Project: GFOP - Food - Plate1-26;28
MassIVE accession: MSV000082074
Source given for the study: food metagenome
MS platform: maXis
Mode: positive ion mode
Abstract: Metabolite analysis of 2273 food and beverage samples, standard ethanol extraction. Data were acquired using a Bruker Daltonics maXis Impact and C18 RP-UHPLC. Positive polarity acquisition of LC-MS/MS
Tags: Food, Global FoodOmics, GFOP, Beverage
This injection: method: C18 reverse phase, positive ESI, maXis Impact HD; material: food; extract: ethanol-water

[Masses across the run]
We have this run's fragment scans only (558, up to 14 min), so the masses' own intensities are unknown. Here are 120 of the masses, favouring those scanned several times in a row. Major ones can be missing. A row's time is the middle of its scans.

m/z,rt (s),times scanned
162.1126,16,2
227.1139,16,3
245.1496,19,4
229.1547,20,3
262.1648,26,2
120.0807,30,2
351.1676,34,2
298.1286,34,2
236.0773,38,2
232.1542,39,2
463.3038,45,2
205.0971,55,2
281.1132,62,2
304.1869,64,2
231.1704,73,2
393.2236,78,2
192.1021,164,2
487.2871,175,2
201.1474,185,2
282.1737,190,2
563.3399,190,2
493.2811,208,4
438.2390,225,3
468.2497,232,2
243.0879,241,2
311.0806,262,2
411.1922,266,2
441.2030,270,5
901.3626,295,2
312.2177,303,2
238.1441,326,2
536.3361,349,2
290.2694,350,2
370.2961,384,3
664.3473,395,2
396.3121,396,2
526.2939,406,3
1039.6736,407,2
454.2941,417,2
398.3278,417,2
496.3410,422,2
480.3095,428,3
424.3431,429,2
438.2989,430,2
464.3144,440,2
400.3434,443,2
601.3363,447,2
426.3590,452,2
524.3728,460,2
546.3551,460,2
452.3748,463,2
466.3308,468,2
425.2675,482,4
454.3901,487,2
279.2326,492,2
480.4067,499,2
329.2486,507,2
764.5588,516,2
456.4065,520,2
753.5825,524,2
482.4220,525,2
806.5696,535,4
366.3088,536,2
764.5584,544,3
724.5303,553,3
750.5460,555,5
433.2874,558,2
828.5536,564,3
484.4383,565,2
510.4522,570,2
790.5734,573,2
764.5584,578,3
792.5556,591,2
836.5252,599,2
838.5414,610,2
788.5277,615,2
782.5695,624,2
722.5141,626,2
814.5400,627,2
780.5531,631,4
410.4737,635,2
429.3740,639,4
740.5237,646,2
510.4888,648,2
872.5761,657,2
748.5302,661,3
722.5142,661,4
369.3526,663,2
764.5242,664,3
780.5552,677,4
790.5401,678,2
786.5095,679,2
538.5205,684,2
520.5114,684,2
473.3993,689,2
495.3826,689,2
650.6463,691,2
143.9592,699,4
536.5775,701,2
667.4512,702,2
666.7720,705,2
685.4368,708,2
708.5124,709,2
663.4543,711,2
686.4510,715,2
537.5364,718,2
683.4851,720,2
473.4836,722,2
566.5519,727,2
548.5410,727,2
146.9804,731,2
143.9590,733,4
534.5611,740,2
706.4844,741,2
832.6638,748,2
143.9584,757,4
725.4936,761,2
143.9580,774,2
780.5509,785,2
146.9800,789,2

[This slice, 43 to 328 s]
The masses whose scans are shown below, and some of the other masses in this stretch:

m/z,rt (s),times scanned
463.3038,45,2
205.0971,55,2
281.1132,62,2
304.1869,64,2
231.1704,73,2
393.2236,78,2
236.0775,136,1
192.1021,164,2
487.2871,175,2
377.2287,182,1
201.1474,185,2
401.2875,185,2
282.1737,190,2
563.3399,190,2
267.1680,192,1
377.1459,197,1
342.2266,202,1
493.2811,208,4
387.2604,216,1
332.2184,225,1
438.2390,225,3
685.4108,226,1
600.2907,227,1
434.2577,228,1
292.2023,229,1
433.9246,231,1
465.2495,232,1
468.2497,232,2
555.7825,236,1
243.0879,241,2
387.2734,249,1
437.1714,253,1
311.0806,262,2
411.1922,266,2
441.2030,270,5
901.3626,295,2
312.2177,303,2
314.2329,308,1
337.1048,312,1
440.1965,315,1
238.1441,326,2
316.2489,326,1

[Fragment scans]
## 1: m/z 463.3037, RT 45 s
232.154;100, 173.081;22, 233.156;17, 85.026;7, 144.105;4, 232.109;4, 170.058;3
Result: The ion is C22H43N2O8+. Estimated probability 0.97.
Peak assignments:
- 232.154 C11H22NO4+
- 173.081 C8H13O4+

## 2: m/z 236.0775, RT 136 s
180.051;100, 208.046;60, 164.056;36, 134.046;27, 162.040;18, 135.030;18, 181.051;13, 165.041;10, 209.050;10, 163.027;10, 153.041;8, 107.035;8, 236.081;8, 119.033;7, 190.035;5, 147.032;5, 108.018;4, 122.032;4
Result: Likely formula C9H9N5O3 ([M+H]+, ion C9H10N5O3+).

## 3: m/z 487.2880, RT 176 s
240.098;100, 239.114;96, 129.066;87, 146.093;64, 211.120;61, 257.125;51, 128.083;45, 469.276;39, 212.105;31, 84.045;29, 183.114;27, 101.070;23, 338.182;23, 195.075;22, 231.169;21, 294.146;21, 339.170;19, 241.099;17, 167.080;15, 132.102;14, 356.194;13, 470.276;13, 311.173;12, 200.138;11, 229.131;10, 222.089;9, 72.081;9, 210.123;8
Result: Likely formula C21H38N6O7 ([M+H]+, ion C21H39N6O7+). Estimated probability 0.98.
Chance of each structure for C21H38N6O7 [M+H]+:
- CC(C)CC(NC(=O)C(NC(=O)C(CCC(N)=O)NC(=O)C(N)CCC(N)=O)C(C)C)C(=O)O (in silico): 13%
- CCC(C)C(NC(=O)C(NC(=O)C(CCC(N)=O)NC(=O)C(N)CCC(N)=O)C(C)C)C(=O)O (in silico): 5%
- other: 82%
Peak assignments:
- 469.276 C21H37N6O6+ loss of H2O
- 356.194 C15H26N5O5+ loss of C6H13NO2
- 338.182 C15H24N5O4+ loss of C6H15NO3
- 311.173 C14H23N4O4+ loss of C7H16N2O3
- 294.146 C14H20N3O4+ loss of C7H19N3O3
- 257.125 C10H17N4O4+
- 240.098 C10H14N3O4+
- 212.105 C11H16O4+•
- 211.120 C9H15N4O2+
- 183.114 C9H15N2O2+
- 146.093 C5H12N3O2+
- 132.102 C6H14NO2+
- 129.066 C5H9N2O2+
- 128.083 C5H10N3O+
- 101.070 C4H9N2O+
- 84.045 C4H6NO+
- 72.081 C4H10N+

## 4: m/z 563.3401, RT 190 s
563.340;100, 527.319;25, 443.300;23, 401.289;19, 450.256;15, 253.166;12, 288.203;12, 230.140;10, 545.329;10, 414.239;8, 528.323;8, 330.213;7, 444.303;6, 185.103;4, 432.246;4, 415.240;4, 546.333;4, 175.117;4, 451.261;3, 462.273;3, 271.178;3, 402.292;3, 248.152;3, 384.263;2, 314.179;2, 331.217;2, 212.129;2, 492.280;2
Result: Ion formula probably C24H47N6O9+. Estimated probability 0.69.
Peak assignments:
- 563.340 C24H47N6O9+ (precursor)
- 545.329 C24H45N6O8+ loss of H2O
- 527.319 C24H43N6O7+ loss of 2 H2O
- 462.273 C23H36N5O5+
- 450.256 C18H36N5O8+ loss of C6H11NO
- 432.246 C18H34N5O7+ loss of C6H13NO2
- 414.239 C23H32N3O4+
- 401.289 C18H37N6O4+ loss of C6H10O5
- 330.213 C14H28N5O4+
- 288.203 C12H26N5O3+
- 271.178 C12H23N4O3+
- 248.152 C12H18N5O+
- 212.129 C11H18NO3+
- 185.103 C7H13N4O2+

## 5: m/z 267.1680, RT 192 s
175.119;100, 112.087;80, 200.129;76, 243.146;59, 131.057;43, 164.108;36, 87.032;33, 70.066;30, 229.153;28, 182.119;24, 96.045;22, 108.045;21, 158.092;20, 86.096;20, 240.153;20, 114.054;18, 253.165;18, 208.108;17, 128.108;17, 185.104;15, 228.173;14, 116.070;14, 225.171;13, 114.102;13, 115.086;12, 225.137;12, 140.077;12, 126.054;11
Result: Fragments with one fitting formula: 128.108 C7H14NO+, 116.070 C5H10NO2+, 115.086 C5H11N2O+.

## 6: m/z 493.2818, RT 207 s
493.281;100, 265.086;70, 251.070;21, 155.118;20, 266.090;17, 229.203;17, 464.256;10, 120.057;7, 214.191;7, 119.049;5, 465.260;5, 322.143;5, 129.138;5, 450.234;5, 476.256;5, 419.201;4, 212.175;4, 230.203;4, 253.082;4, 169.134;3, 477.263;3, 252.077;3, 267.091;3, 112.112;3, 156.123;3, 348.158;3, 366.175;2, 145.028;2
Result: Tentatively O=C1C2c3cc(ccc3OC2c2ccc(O)cc2)C2CC(O)=NCCCN1CCCCNCCCN2 or a related isomer (C28H36N4O4, [M+H]+). Estimated probability 0.51.
Chance of each structure for C28H36N4O4 [M+H]+:
- O=C1C2c3cc(ccc3OC2c2ccc(O)cc2)C2CC(O)=NCCCN1CCCCNCCCN2: 35%
- O=C1CC2NCCCNCCCCN(CCCN1)C(=O)C=Cc1ccc(O)c(c1)Oc1ccc2cc1: 12%
- O=C1CC2NCCCNCCCCN(CCCN1)C(=O)C1c3c(cccc32)OC1c1ccc(O)cc1: 11%
- O=C1CC2NCCCCNCCCN(CCCN1)C(=O)C1c3cc2ccc3OC1c1ccc(O)cc1: 6%
- other: 36%
Peak assignments:
- 493.281 C28H37N4O4+ (precursor)
- 476.256 C28H34N3O4+ loss of NH3
- 464.256 C27H34N3O4+ loss of CH3N
- 265.086 C17H13O3+
- 252.077 C14H10N3O2+
- 251.070 C16H11O3+
- 229.203 C11H25N4O+
- 214.191 C11H24N3O+
- 212.175 C11H22N3O+
- 169.134 C9H17N2O+
- 155.118 C8H15N2O+
- 129.138 C7H17N2+
- 119.049 C8H7O+

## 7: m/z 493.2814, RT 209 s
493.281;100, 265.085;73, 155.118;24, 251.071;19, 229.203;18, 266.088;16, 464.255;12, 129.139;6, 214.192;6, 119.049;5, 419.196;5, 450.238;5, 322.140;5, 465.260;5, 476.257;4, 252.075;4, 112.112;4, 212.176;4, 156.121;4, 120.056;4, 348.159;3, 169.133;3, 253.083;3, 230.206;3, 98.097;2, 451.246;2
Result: Tentatively O=C1C2c3cc(ccc3OC2c2ccc(O)cc2)C2CC(O)=NCCCN1CCCCNCCCN2 or a related isomer (C28H36N4O4, [M+H]+). Estimated probability 0.51.
Chance of each structure for C28H36N4O4 [M+H]+:
- O=C1C2c3cc(ccc3OC2c2ccc(O)cc2)C2CC(O)=NCCCN1CCCCNCCCN2: 35%
- O=C1CC2NCCCNCCCCN(CCCN1)C(=O)C=Cc1ccc(O)c(c1)Oc1ccc2cc1: 12%
- O=C1CC2NCCCNCCCCN(CCCN1)C(=O)C1c3c(cccc32)OC1c1ccc(O)cc1: 11%
- O=C1CC2NCCCCNCCCN(CCCN1)C(=O)C1c3cc2ccc3OC1c1ccc(O)cc1: 6%
- other: 36%
Peak assignments:
- 493.281 C28H37N4O4+ (precursor)
- 476.257 C28H34N3O4+ loss of NH3
- 464.255 C27H34N3O4+ loss of CH3N
- 450.238 C26H32N3O4+ loss of C2H5N
- 419.196 C25H27N2O4+ loss of C3H10N2
- 251.071 C16H11O3+
- 229.203 C11H25N4O+
- 214.192 C11H24N3O+
- 212.176 C11H22N3O+
- 155.118 C8H15N2O+
- 129.139 C7H17N2+
- 120.056 C6H6N3+
- 119.049 C8H7O+
- 112.112 C7H14N+

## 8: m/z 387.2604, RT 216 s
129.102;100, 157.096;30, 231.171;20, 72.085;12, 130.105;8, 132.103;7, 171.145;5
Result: Likely formula C18H34N4O5 ([M+H]+, ion C18H35N4O5+). Estimated probability 0.96.
Chance of each structure for C18H34N4O5 [M+H]+:
- CC(C)CC(NC(=O)C(NC(=O)C(NC(=O)CN)C(C)C)C(C)C)C(=O)O (in silico): 9%
- CCC(C)C(NC(=O)C(NC(=O)C(NC(=O)CN)C(C)C)C(C)C)C(=O)O (in silico): 6%
- other: 85%
Peak assignments:
- 231.171 C11H23N2O3+ loss of C7H12N2O2
- 132.103 C6H14NO2+
- 129.102 C6H13N2O+

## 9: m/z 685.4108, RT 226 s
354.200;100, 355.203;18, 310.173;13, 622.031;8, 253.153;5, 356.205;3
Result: Likely formula C15H29N3O5 ([2M+Na]+, ion C30H58N6NaO10+). Another ion of the same compound would help confirm this. Estimated probability 0.92.
Peak assignments:
- 253.153 C11H22N2NaO3+

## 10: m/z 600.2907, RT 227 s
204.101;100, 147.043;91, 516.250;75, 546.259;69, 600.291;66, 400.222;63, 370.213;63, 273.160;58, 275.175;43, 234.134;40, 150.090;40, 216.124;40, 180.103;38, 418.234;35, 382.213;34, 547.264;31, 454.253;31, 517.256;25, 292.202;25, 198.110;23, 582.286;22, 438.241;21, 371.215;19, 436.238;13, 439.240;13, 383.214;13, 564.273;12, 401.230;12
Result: Likely formula C31H41N3O9 ([M+H]+, ion C31H42N3O9+). Estimated probability 0.93.
Chance of each structure for C31H41N3O9 [M+H]+:
- O=C(C=Cc1ccc(O)cc1)NCCCN(CCCCNCC(=O)C(O)C(O)C(O)CO)C(=O)C=Cc1ccc(O)cc1 (in silico): 14%
- other: 86%
Peak assignments:
- 600.291 C31H42N3O9+ (precursor)
- 564.273 C31H38N3O7+ loss of 2 H2O
- 546.259 C31H36N3O6+ loss of 3 H2O
- 516.250 C30H34N3O5+
- 454.253 C22H36N3O7+ loss of C9H6O2
- 439.240 C29H31N2O2+
- 438.241 C25H32N3O4+ loss of C6H10O5
- 436.238 C29H30N3O+
- 418.234 C22H32N3O5+ loss of C9H10O4
- 401.230 C19H33N2O7+ loss of C12H9NO2
- 400.222 C19H32N2O7+•
- 382.213 C22H28N3O3+
- 370.213 C21H28N3O3+
- 292.202 C16H26N3O2+
- 275.175 C16H23N2O2+
- 273.160 C16H21N2O2+
- 234.134 C10H20NO5+
- 216.124 C10H18NO4+
- 180.103 C10H14NO2+
- 147.043 C7H5N3O+•

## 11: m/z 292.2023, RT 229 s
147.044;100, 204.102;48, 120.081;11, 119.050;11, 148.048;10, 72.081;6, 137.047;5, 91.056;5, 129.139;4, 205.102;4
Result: Likely formula C16H25N3O2 ([M+H]+, ion C16H26N3O2+). Estimated probability 0.94.
Chance of each structure for C16H25N3O2 [M+H]+:
- p-Coumaroyl spermidine, NCCCNCCCCNC(=O)C=Cc1ccc(O)cc1: 18%
- NCCCCNCCCNC(=O)C=Cc1ccc(O)cc1 (in silico): 16%
- other: 66%
Peak assignments:
- 204.102 C12H14NO2+ loss of C4H12N2
- 147.044 C9H7O2+ loss of C7H19N3
- 129.139 C7H17N2+ loss of C9H9NO2
- 120.081 C8H10N+ loss of C8H16N2O2
- 119.050 C8H7O+ loss of C8H19N3O
- 72.081 C4H10N+

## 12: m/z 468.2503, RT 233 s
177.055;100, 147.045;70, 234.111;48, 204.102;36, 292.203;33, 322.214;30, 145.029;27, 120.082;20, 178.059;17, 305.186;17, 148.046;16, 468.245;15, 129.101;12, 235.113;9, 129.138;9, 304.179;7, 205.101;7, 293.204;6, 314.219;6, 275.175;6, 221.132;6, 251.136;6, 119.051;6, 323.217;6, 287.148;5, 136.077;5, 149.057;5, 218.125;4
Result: Tentatively COc1cc(C=CC(=O)NCCCCN(CCCN)C(=O)C=Cc2ccc(O)cc2)ccc1O or a related isomer (C26H33N3O5, [M+H]+). Estimated probability 0.53.
Chance of each structure for C26H33N3O5 [M+H]+:
- COc1cc(C=CC(=O)NCCCCN(CCCN)C(=O)C=Cc2ccc(O)cc2)ccc1O: 12%
- COc1cc(C=CC(=O)NCCCCNCCCNC(=O)C=Cc2ccc(O)cc2)ccc1O: 11%
- COc1cc(C=CC(=O)N(CCCCN)CCCNC(=O)C=Cc2ccc(O)cc2)ccc1O: 10%
- COc1cc(C=CC(=O)NCCCNCCCCNC(=O)C=Cc2ccc(O)cc2)ccc1O: 5%
- other: 62%
Peak assignments:
- 468.245 C26H34N3O5+ (precursor)
- 322.214 C17H28N3O3+ loss of C9H6O2
- 305.186 C17H25N2O3+ loss of C9H9NO2
- 292.203 C16H26N3O2+ loss of C10H8O3
- 275.175 C16H23N2O2+ loss of C10H11NO3
- 205.101 C16H13+
- 204.102 C12H14NO2+
- 177.055 C10H9O3+
- 149.057 C4H9N2O4+
- 147.045 C9H7O2+
- 145.029 C9H5O2+
- 129.138 C7H17N2+
- 120.082 C8H10N+

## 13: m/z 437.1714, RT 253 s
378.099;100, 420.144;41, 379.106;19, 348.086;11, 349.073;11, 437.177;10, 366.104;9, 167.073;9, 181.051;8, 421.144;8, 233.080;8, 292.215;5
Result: Formula only (level 4): ion C24H25N2O6+; adduct uncertain.
Peak assignments:
- 437.177 C24H25N2O6+ (precursor)
- 420.144 C24H22NO6+ loss of NH3
- 379.106 C21H17NO6+•
- 378.099 C21H16NO6+ loss of C3H9N
- 349.073 C20H13O6+ loss of C4H12N2
- 348.086 C20H14NO5+ loss of C4H11NO
- 233.080 C13H13O4+

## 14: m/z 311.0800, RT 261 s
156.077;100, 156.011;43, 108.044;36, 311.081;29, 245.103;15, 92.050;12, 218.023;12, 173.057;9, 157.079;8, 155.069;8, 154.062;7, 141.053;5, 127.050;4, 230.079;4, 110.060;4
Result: [M+H]+ of C12H14N4O4S, probably Sulfadimethoxine, COc1cc(NS(=O)(=O)c2ccc(N)cc2)nc(OC)n1. Estimated probability 0.79. Class: Benzene and substituted derivatives.
Chance of each structure for C12H14N4O4S [M+H]+:
- Sulfadimethoxine, COc1cc(NS(=O)(=O)c2ccc(N)cc2)nc(OC)n1: 79%
- sulphamoprine, COc1cc(OC)nc(NS(=O)(=O)c2ccc(N)cc2)n1: 9%
- Sulfadoxine, COc1ncnc(NS(=O)(=O)c2ccc(N)cc2)c1OC: 5%
- other: 7%
Peak assignments:
- 311.081 C12H15N4O4S+ (precursor)
- 245.103 C12H13N4O2+ loss of H2O2S
- 218.023 C6H8N3O4S+ (piece *S(=O)(=O)Nc1cc(OC)nc(OC)n1)
- 173.057 C6H9N2O4+ loss of C6H6N2S
- 156.077 C6H10N3O2+ (piece *Nc1cc(OC)nc(OC)n1)
- 156.011 C6H6NO2S+ (piece *S(=O)(=O)c1ccc(N)cc1)
- 154.062 C6H8N3O2+ (piece *Nc1cc(OC)nc(OC)n1)
- 127.050 C5H7N2O2+ loss of C7H8N2O2S
- 108.044 C6H6NO+
- 92.050 C6H6N+ (piece *c1ccc(N)cc1)

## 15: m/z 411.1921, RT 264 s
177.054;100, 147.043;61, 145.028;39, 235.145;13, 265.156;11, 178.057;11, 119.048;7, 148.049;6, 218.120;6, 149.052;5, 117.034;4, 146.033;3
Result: [M+H]+ of C23H26N2O5, probably COc1cc(C=CC(=O)NCCCCNC(=O)C=Cc2ccc(O)cc2)ccc1O. Estimated probability 0.72. Class: Cinnamic acids and derivatives.
Chance of each structure for C23H26N2O5 [M+H]+:
- COc1cc(C=CC(=O)NCCCCNC(=O)C=Cc2ccc(O)cc2)ccc1O: 72%
- Coumaroyl feruloylputrescine, COc1cc(C=CC(=O)N(CCCCN)C(=O)C=Cc2ccc(O)cc2)ccc1O: 4%
- other: 24%
Peak assignments:
- 265.156 C14H21N2O3+ loss of C9H6O2
- 235.145 C13H19N2O2+ (piece *NCCCCNC(=O)C=Cc1ccc(O)cc1)
- 177.054 C10H9O3+ feruloyl acylium
- 147.043 C9H7O2+ coumaroyl acylium
- 145.028 C9H5O2+
- 117.034 C8H5O+

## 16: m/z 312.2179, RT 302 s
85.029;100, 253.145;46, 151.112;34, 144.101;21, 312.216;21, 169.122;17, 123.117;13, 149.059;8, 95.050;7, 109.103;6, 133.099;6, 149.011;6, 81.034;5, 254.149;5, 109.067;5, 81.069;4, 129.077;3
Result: Lipid: CAR 10:2 (C17H29NO4, [M+H]+).
Peak assignments:
- 312.216 C17H30NO4+ (precursor)
- 253.145 C14H21O4+ loss of C3H9N
- 169.122 C10H17O2+ loss of C7H13NO2
- 151.112 C10H15O+ loss of C7H15NO3
- 149.059 C9H9O2+
- 144.101 C7H14NO2+ loss of C10H16O2
- 123.117 C9H15+ loss of C8H15NO4
- 95.050 C6H7O+
- 85.029 C4H5O2+
- 81.034 C5H5O+

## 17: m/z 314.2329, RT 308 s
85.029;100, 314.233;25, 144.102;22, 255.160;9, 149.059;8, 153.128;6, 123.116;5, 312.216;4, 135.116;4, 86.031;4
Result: Fragments are those of a acylcarnitine. Mass fits CAR 10:1, C17H31NO4, as [M+H]+.
Peak assignments:
- 314.233 C17H32NO4+ (precursor)
- 255.160 C14H23O4+ loss of C3H9N
- 153.128 C10H17O+ loss of C7H15NO3
- 149.059 C9H9O2+
- 144.102 C7H14NO2+ loss of C10H18O2
- 123.116 C9H15+ loss of C8H17NO4
- 85.029 C4H5O2+

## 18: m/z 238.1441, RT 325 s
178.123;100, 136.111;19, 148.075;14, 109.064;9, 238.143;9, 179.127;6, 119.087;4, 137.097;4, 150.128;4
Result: Likely formula C13H19NO3 ([M+H]+, ion C13H20NO3+). Estimated probability 0.86.
Peak assignments:
- 238.143 C13H20NO3+ (precursor)
- 178.123 C11H16NO+ loss of C2H4O2
- 148.075 C9H10NO+ loss of C4H10O2
- 136.111 C9H14N+ loss of C4H6O3
- 109.064 C7H9O+ loss of C6H11NO2

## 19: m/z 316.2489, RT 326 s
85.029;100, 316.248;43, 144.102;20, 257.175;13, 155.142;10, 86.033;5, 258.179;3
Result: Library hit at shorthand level: CAR 10:0 | C17H33NO4 | [M+H]+. Branching and the place of the chain on the backbone are not determined.
Peak assignments:
- 316.248 C17H34NO4+ (precursor)
- 257.175 C14H25O4+ loss of C3H9N
- 144.102 C7H14NO2+ loss of C10H20O2
- 85.029 C4H5O2+

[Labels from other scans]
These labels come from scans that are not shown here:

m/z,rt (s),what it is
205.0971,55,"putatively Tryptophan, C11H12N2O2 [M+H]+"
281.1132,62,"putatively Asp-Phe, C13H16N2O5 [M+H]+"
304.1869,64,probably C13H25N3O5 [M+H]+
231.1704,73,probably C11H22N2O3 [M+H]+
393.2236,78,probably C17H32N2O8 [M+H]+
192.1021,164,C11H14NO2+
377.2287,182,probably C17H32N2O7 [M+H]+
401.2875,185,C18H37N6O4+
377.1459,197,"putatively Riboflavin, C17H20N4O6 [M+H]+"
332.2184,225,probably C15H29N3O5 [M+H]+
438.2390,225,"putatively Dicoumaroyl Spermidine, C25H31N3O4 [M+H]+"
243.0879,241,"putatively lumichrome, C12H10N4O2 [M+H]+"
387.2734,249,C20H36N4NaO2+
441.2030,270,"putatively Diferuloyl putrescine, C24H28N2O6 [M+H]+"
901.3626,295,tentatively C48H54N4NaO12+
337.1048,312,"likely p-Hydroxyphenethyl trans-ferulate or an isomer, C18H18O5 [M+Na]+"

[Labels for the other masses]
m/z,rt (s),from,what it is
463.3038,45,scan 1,C22H43N2O8+
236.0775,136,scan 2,probably C9H9N5O3 [M+H]+
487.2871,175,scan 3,probably C21H38N6O7 [M+H]+
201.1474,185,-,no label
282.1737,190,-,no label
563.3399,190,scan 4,tentatively C24H47N6O9+
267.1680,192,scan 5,no label
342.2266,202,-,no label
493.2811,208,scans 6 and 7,"tentatively O=C1C2c3cc(ccc3OC2c2ccc(O)cc2)C2CC(O)=NCCCN1CCCCNCCCN2 or an isomer, C28H36N4O4 [M+H]+"
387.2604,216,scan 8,probably C18H34N4O5 [M+H]+
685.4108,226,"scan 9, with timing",probably [2M+Na]+ of the molecule that gives 332.2184 (C15H29N3O5)
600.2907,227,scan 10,probably C31H41N3O9 [M+H]+
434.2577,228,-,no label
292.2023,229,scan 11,probably C16H25N3O2 [M+H]+
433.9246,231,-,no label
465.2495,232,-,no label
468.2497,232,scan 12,"tentatively COc1cc(C=CC(=O)NCCCCN(CCCN)C(=O)C=Cc2ccc(O)cc2)ccc1O or an isomer, C26H33N3O5 [M+H]+"
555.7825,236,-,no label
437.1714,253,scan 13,C24H25N2O6+
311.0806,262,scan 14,"likely Sulfadimethoxine, C12H14N4O4S [M+H]+, often an added standard"
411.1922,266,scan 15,"likely COc1cc(C=CC(=O)NCCCCNC(=O)C=Cc2ccc(O)cc2)ccc1O, C23H26N2O5 [M+H]+"
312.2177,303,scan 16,"CAR 10:2, C17H29NO4 [M+H]+"
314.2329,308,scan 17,"CAR 10:1, C17H31NO4 [M+H]+"
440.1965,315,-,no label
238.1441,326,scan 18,probably C13H19NO3 [M+H]+
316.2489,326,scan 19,"putatively CAR 10:0, C17H33NO4 [M+H]+"

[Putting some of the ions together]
- At 225 s, 2 masses probably come from one molecule, C15H29N3O5: 332.2184 [M+H]+ and 685.4108 [2M+Na]+.